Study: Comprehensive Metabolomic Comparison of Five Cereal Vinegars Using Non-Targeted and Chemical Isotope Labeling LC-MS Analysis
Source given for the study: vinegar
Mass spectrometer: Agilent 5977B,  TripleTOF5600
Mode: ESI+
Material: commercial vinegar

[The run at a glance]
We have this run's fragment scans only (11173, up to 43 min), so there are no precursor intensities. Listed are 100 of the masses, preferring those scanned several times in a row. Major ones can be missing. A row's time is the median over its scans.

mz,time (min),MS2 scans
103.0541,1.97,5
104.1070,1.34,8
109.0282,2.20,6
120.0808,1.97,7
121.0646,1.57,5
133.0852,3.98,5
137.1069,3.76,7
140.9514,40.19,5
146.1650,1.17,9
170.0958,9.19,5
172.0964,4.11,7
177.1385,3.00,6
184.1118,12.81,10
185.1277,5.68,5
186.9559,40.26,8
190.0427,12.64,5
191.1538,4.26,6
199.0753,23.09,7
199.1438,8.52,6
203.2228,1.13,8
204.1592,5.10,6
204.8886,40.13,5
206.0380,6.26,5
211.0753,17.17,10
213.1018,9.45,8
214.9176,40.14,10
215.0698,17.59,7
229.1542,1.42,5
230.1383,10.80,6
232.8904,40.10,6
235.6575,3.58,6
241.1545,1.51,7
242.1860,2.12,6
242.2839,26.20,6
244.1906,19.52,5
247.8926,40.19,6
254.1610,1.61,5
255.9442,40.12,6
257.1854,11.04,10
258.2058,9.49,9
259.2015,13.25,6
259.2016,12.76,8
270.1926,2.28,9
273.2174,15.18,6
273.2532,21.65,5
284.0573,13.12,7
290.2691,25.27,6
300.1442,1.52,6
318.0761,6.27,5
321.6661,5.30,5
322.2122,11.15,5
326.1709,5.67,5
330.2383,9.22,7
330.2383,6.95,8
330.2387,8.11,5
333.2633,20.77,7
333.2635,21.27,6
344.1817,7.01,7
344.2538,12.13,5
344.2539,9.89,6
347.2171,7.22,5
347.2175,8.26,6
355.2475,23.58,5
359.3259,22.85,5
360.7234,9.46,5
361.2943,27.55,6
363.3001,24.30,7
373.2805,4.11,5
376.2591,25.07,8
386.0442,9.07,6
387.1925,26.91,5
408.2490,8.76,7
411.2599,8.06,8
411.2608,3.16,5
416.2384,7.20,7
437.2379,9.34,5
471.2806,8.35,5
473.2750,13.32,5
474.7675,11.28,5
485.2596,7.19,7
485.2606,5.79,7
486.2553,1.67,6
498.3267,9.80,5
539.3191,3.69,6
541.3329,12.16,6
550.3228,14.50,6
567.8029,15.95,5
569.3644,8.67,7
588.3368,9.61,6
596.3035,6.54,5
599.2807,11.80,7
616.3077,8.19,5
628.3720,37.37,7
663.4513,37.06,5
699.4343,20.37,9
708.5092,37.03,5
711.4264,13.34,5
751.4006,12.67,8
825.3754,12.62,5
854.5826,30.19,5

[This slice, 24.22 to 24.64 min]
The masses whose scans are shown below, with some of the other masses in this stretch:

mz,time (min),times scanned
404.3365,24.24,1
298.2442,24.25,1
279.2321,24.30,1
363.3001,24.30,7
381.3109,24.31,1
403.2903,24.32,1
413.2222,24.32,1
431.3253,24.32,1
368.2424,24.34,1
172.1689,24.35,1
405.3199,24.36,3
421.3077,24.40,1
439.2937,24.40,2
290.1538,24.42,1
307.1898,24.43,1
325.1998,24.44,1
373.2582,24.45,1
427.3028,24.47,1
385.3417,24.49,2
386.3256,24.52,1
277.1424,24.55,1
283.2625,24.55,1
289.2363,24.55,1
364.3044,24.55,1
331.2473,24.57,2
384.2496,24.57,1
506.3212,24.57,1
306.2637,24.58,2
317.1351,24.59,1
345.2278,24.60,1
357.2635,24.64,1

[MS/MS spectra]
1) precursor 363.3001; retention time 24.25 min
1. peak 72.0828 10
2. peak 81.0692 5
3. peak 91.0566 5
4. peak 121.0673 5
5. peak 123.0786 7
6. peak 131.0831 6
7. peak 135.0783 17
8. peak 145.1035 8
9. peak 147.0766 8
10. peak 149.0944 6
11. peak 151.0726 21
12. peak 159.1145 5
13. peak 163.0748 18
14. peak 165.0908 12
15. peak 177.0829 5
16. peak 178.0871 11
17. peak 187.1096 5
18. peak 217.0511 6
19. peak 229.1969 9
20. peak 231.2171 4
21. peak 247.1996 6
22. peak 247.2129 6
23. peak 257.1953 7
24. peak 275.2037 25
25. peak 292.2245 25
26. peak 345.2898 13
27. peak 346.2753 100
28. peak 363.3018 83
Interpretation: Mass differences fit NH3 to 346.2753, H2O to 345.2898. Candidate ion formulas, none certain: C22H39N2O2+, score 0.91. The first would be C22H38N2O2 as [M+H]+. Under C22H39N2O2+: assigned product ions: 346.2753 C22H36NO2+, 345.2898 C22H37N2O+, 229.1969 C17H25+, 178.0871 C10H12NO2+, 165.0908 C10H13O2+, 163.0748 C10H11O2+, 81.0692 C6H9+.

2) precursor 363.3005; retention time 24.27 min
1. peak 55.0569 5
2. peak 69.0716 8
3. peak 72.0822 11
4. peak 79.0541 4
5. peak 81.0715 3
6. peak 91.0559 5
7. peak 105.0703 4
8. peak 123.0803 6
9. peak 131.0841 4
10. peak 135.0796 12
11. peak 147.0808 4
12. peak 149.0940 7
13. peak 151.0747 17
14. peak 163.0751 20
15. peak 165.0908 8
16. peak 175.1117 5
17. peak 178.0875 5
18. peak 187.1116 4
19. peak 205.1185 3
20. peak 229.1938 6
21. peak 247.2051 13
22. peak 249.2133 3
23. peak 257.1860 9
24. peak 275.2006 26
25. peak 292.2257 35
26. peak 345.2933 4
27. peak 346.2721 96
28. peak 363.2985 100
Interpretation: Composition C22H39N2O2+; not identified further. Estimated probability 0.96.
Annotated peaks: 79.0541 = C6H7+; 105.0703 = C8H9+; 123.0803 = C8H11O+; 135.0796 = C9H11O+; 147.0808 = C10H11O+; 151.0747 = C9H11O2+; 163.0751 = C10H11O2+; 165.0908 = C10H13O2+; 175.1117 = C12H15O+; 178.0875 = C10H12NO2+; 229.1938 = C17H25+; 247.2051 = C17H27O+; 275.2006 = C18H27O2+ loss of C4H12N2; 292.2257 = C18H30NO2+ loss of C4H9N; 346.2721 = C22H36NO2+ loss of NH3; 363.2985 = precursor

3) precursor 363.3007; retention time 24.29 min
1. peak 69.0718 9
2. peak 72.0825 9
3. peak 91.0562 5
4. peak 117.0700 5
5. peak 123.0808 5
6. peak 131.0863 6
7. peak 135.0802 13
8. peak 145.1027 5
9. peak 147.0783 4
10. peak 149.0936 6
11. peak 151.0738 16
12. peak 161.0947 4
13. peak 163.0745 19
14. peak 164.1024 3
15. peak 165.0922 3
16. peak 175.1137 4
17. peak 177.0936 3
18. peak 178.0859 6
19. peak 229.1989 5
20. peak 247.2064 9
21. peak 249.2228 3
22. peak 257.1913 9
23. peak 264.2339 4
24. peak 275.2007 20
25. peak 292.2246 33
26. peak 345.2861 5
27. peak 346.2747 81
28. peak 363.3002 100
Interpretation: Likely formula C22H38N2O2 ([M+H]+, ion C22H39N2O2+). Estimated probability 0.81.
Annotated peaks: 117.0700 = C9H9+; 123.0808 = C8H11O+; 131.0863 = C10H11+; 135.0802 = C9H11O+; 163.0745 = C10H11O2+; 165.0922 = C10H13O2+; 178.0859 = C10H12NO2+; 247.2064 = C17H27O+; 249.2228 = C17H29O+; 264.2339 = C17H30NO+ loss of C5H9NO; 275.2007 = C18H27O2+ loss of C4H12N2; 346.2747 = C22H36NO2+ loss of NH3; 363.3002 = precursor

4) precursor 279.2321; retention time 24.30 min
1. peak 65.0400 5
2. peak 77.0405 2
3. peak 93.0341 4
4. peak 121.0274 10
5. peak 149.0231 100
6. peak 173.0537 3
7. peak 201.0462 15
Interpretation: Best ion formula, uncertain: C18H31O2+. This spectrum alone may not be enough to confirm it. Some main peaks are unassigned, so the spectrum may be mixed.

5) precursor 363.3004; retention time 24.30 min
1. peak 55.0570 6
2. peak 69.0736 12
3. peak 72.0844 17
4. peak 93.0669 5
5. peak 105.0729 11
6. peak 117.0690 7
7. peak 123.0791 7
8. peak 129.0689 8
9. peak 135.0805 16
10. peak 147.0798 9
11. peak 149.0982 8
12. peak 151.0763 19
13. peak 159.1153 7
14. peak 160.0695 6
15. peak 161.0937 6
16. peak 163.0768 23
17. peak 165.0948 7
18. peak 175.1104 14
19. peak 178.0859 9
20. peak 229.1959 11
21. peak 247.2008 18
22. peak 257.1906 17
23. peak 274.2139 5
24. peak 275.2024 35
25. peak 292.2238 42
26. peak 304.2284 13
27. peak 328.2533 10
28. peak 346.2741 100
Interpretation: Mass differences fit NH3 to 346.2741, C3H9N to 304.2284.

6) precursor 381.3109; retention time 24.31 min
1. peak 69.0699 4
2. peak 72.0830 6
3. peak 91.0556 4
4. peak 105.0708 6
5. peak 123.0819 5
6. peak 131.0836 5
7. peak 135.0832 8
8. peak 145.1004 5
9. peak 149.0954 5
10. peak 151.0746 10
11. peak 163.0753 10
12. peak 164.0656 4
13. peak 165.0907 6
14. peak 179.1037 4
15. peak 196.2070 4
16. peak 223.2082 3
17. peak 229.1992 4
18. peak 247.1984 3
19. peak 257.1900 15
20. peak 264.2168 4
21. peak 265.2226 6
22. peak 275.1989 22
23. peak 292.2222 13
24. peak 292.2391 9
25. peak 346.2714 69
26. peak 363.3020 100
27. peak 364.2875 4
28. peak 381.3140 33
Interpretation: Best ion formula, uncertain: C22H41N2O3+. This ion alone may not settle the call.

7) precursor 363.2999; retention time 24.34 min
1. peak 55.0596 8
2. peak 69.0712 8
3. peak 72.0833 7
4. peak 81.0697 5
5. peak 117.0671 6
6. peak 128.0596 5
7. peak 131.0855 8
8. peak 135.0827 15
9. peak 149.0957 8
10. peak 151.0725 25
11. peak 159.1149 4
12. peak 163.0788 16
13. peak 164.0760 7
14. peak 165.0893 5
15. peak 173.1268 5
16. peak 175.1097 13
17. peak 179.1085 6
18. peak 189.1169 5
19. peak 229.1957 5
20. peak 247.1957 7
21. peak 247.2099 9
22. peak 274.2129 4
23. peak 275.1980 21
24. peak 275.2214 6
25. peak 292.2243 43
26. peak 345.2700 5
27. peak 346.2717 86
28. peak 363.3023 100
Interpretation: Fragments with one fitting formula: 131.0855 C10H11+, 81.0697 C6H9+, 69.0712 C5H9+.

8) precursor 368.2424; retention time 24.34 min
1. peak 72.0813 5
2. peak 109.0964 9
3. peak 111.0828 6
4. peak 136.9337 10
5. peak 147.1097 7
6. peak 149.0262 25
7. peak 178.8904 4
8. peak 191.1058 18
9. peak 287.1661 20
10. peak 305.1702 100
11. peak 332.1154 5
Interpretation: Best ion formula, uncertain: C20H34NO5+.

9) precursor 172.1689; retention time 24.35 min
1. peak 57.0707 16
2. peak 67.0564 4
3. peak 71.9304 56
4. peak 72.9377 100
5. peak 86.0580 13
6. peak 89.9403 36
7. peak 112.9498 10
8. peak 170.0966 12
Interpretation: Best ion formula, uncertain: C10H22NO+. Some main peaks are unassigned, so the spectrum may be mixed.

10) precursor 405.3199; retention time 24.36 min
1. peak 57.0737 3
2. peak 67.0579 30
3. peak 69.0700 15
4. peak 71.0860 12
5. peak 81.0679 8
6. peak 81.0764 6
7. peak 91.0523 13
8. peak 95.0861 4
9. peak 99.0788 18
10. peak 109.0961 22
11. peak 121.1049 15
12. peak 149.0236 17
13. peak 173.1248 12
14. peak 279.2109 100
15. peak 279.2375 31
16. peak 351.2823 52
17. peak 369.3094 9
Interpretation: Fragments with one fitting formula: 71.0860 C5H11+, 69.0700 C5H9+.

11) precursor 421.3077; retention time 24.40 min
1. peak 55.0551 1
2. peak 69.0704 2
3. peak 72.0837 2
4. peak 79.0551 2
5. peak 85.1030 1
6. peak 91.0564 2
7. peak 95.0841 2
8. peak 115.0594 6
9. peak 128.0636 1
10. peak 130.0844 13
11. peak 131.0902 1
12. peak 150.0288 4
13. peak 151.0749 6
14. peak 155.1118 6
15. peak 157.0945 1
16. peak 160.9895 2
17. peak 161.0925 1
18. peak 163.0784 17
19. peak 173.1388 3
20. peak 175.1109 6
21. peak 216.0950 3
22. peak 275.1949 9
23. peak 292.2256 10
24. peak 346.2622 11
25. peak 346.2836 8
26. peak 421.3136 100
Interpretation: Fragments with one fitting formula: 173.1388 C7H17N4O+, 79.0551 C6H7+, 69.0704 C5H9+, 55.0551 C4H7+.

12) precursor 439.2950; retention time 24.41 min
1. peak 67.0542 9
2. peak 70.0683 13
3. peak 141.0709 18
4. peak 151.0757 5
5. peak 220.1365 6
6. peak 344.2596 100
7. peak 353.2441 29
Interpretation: Fragments with one fitting formula: 141.0709 C11H9+, 67.0542 C5H7+.

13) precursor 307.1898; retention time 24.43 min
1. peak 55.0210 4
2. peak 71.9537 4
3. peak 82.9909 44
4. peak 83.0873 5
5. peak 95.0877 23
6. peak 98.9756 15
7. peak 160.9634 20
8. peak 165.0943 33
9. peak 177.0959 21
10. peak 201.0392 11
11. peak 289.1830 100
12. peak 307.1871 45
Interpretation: Best ion formula, uncertain: C18H27O4+.

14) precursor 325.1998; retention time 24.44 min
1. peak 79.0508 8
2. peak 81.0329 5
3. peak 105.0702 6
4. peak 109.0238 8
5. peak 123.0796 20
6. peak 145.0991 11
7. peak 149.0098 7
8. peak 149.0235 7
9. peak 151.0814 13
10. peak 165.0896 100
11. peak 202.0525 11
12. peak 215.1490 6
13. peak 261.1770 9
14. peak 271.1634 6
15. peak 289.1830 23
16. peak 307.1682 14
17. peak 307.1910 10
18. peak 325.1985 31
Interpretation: Best ion formula, uncertain: C18H29O5+. This spectrum alone may not be enough to confirm it.

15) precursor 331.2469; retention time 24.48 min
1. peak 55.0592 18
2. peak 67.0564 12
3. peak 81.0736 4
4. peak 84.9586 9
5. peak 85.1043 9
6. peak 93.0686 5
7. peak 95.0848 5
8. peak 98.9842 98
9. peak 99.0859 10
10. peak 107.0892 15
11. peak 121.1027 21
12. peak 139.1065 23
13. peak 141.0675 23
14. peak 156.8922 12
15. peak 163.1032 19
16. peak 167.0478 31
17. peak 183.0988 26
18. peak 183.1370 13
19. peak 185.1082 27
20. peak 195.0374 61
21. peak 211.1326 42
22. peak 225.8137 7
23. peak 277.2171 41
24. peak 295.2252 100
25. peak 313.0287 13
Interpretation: Likely formula C18H34O5 ([M+H]+, ion C18H35O5+). Some main peaks are unassigned, so the spectrum may be mixed.

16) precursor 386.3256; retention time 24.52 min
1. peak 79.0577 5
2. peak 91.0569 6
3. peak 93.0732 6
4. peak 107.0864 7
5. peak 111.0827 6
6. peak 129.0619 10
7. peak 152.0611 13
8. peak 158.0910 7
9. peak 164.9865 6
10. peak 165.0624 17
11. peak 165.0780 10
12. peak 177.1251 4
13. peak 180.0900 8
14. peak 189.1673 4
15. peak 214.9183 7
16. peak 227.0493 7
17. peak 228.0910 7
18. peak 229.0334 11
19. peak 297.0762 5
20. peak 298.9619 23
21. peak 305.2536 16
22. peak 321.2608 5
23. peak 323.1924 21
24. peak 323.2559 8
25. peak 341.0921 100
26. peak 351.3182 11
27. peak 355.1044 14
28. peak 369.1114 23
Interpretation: Best ion formula, uncertain: C22H44NO4+. Some main peaks are unassigned, so the spectrum may be mixed.

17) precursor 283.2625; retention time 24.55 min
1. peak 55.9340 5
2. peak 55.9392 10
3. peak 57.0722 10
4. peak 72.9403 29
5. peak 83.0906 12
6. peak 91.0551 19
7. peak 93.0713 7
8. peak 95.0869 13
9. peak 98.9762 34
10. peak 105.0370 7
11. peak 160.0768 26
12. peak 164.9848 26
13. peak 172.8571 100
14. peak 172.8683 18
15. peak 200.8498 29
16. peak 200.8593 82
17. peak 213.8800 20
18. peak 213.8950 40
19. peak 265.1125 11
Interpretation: Best ion formula, uncertain: C18H35O2+. This spectrum alone may not be enough to confirm it. Some main peaks are unassigned, so the spectrum may be mixed.

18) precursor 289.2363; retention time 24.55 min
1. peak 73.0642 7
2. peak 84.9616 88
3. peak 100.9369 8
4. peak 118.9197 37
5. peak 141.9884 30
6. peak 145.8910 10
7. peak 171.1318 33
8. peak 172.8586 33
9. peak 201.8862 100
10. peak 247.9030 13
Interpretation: Best ion formula, uncertain: C16H33O4+. This ion alone may not settle the call. Some main peaks are unassigned, so the spectrum may be mixed.

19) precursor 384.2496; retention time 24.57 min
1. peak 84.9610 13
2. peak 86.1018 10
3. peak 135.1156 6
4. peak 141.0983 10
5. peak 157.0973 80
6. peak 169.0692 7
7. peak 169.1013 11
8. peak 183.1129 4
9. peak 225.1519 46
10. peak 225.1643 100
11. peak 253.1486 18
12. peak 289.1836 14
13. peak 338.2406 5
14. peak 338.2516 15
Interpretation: Best ion formula, uncertain: C24H34NO3+. Estimated probability 0.70.
Annotated peaks: 169.1013 = C13H13+; 225.1519 = C16H19N+•; 225.1643 = C17H21+; 289.1836 = C21H23N+•
Possible structures for C24H33NO3 [M+H]+ (probability): CC(C)(C)C(N)C(=O)Oc1ccc2c(c1)CCC1C2CCC2(C)C(=O)CCC12: 29%; none of these: 71%

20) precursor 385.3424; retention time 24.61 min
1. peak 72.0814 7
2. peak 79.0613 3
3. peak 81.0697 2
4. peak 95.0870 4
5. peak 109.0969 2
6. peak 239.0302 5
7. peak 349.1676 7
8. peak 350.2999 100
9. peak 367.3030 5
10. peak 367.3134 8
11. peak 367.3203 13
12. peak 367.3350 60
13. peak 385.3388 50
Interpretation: Mass differences fit H2O to 367.3350. Fragments with one fitting formula: 72.0814 C4H10N+.

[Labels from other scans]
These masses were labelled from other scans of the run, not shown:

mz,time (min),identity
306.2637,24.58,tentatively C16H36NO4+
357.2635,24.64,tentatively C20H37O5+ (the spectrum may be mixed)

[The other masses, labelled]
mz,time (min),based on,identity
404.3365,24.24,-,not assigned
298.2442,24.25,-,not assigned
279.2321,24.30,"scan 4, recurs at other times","tentatively C18H31O2+ (the spectrum may be mixed) (perhaps background, or a peak's tail)"
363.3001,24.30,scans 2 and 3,probably C22H38N2O2 [M+H]+
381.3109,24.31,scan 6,tentatively C22H41N2O3+
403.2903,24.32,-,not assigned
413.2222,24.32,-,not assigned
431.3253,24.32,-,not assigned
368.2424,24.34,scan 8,tentatively C20H34NO5+
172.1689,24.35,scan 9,tentatively C10H22NO+ (the spectrum may be mixed)
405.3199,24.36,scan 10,not assigned
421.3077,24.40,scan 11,not assigned
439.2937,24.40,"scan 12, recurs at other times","not assigned (perhaps background, or a peak's tail)"
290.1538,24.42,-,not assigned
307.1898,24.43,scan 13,tentatively C18H27O4+
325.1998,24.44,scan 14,tentatively C18H29O5+
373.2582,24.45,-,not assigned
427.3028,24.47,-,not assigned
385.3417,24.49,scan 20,not assigned
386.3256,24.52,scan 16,tentatively C22H44NO4+ (the spectrum may be mixed)
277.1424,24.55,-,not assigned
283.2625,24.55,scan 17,tentatively C18H35O2+ (the spectrum may be mixed)
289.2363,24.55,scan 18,tentatively C16H33O4+ (the spectrum may be mixed)
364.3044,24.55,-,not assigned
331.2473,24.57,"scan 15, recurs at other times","probably C18H34O5 [M+H]+ (the spectrum may be mixed) (perhaps background, or a peak's tail)"
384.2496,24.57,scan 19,tentatively C24H34NO3+
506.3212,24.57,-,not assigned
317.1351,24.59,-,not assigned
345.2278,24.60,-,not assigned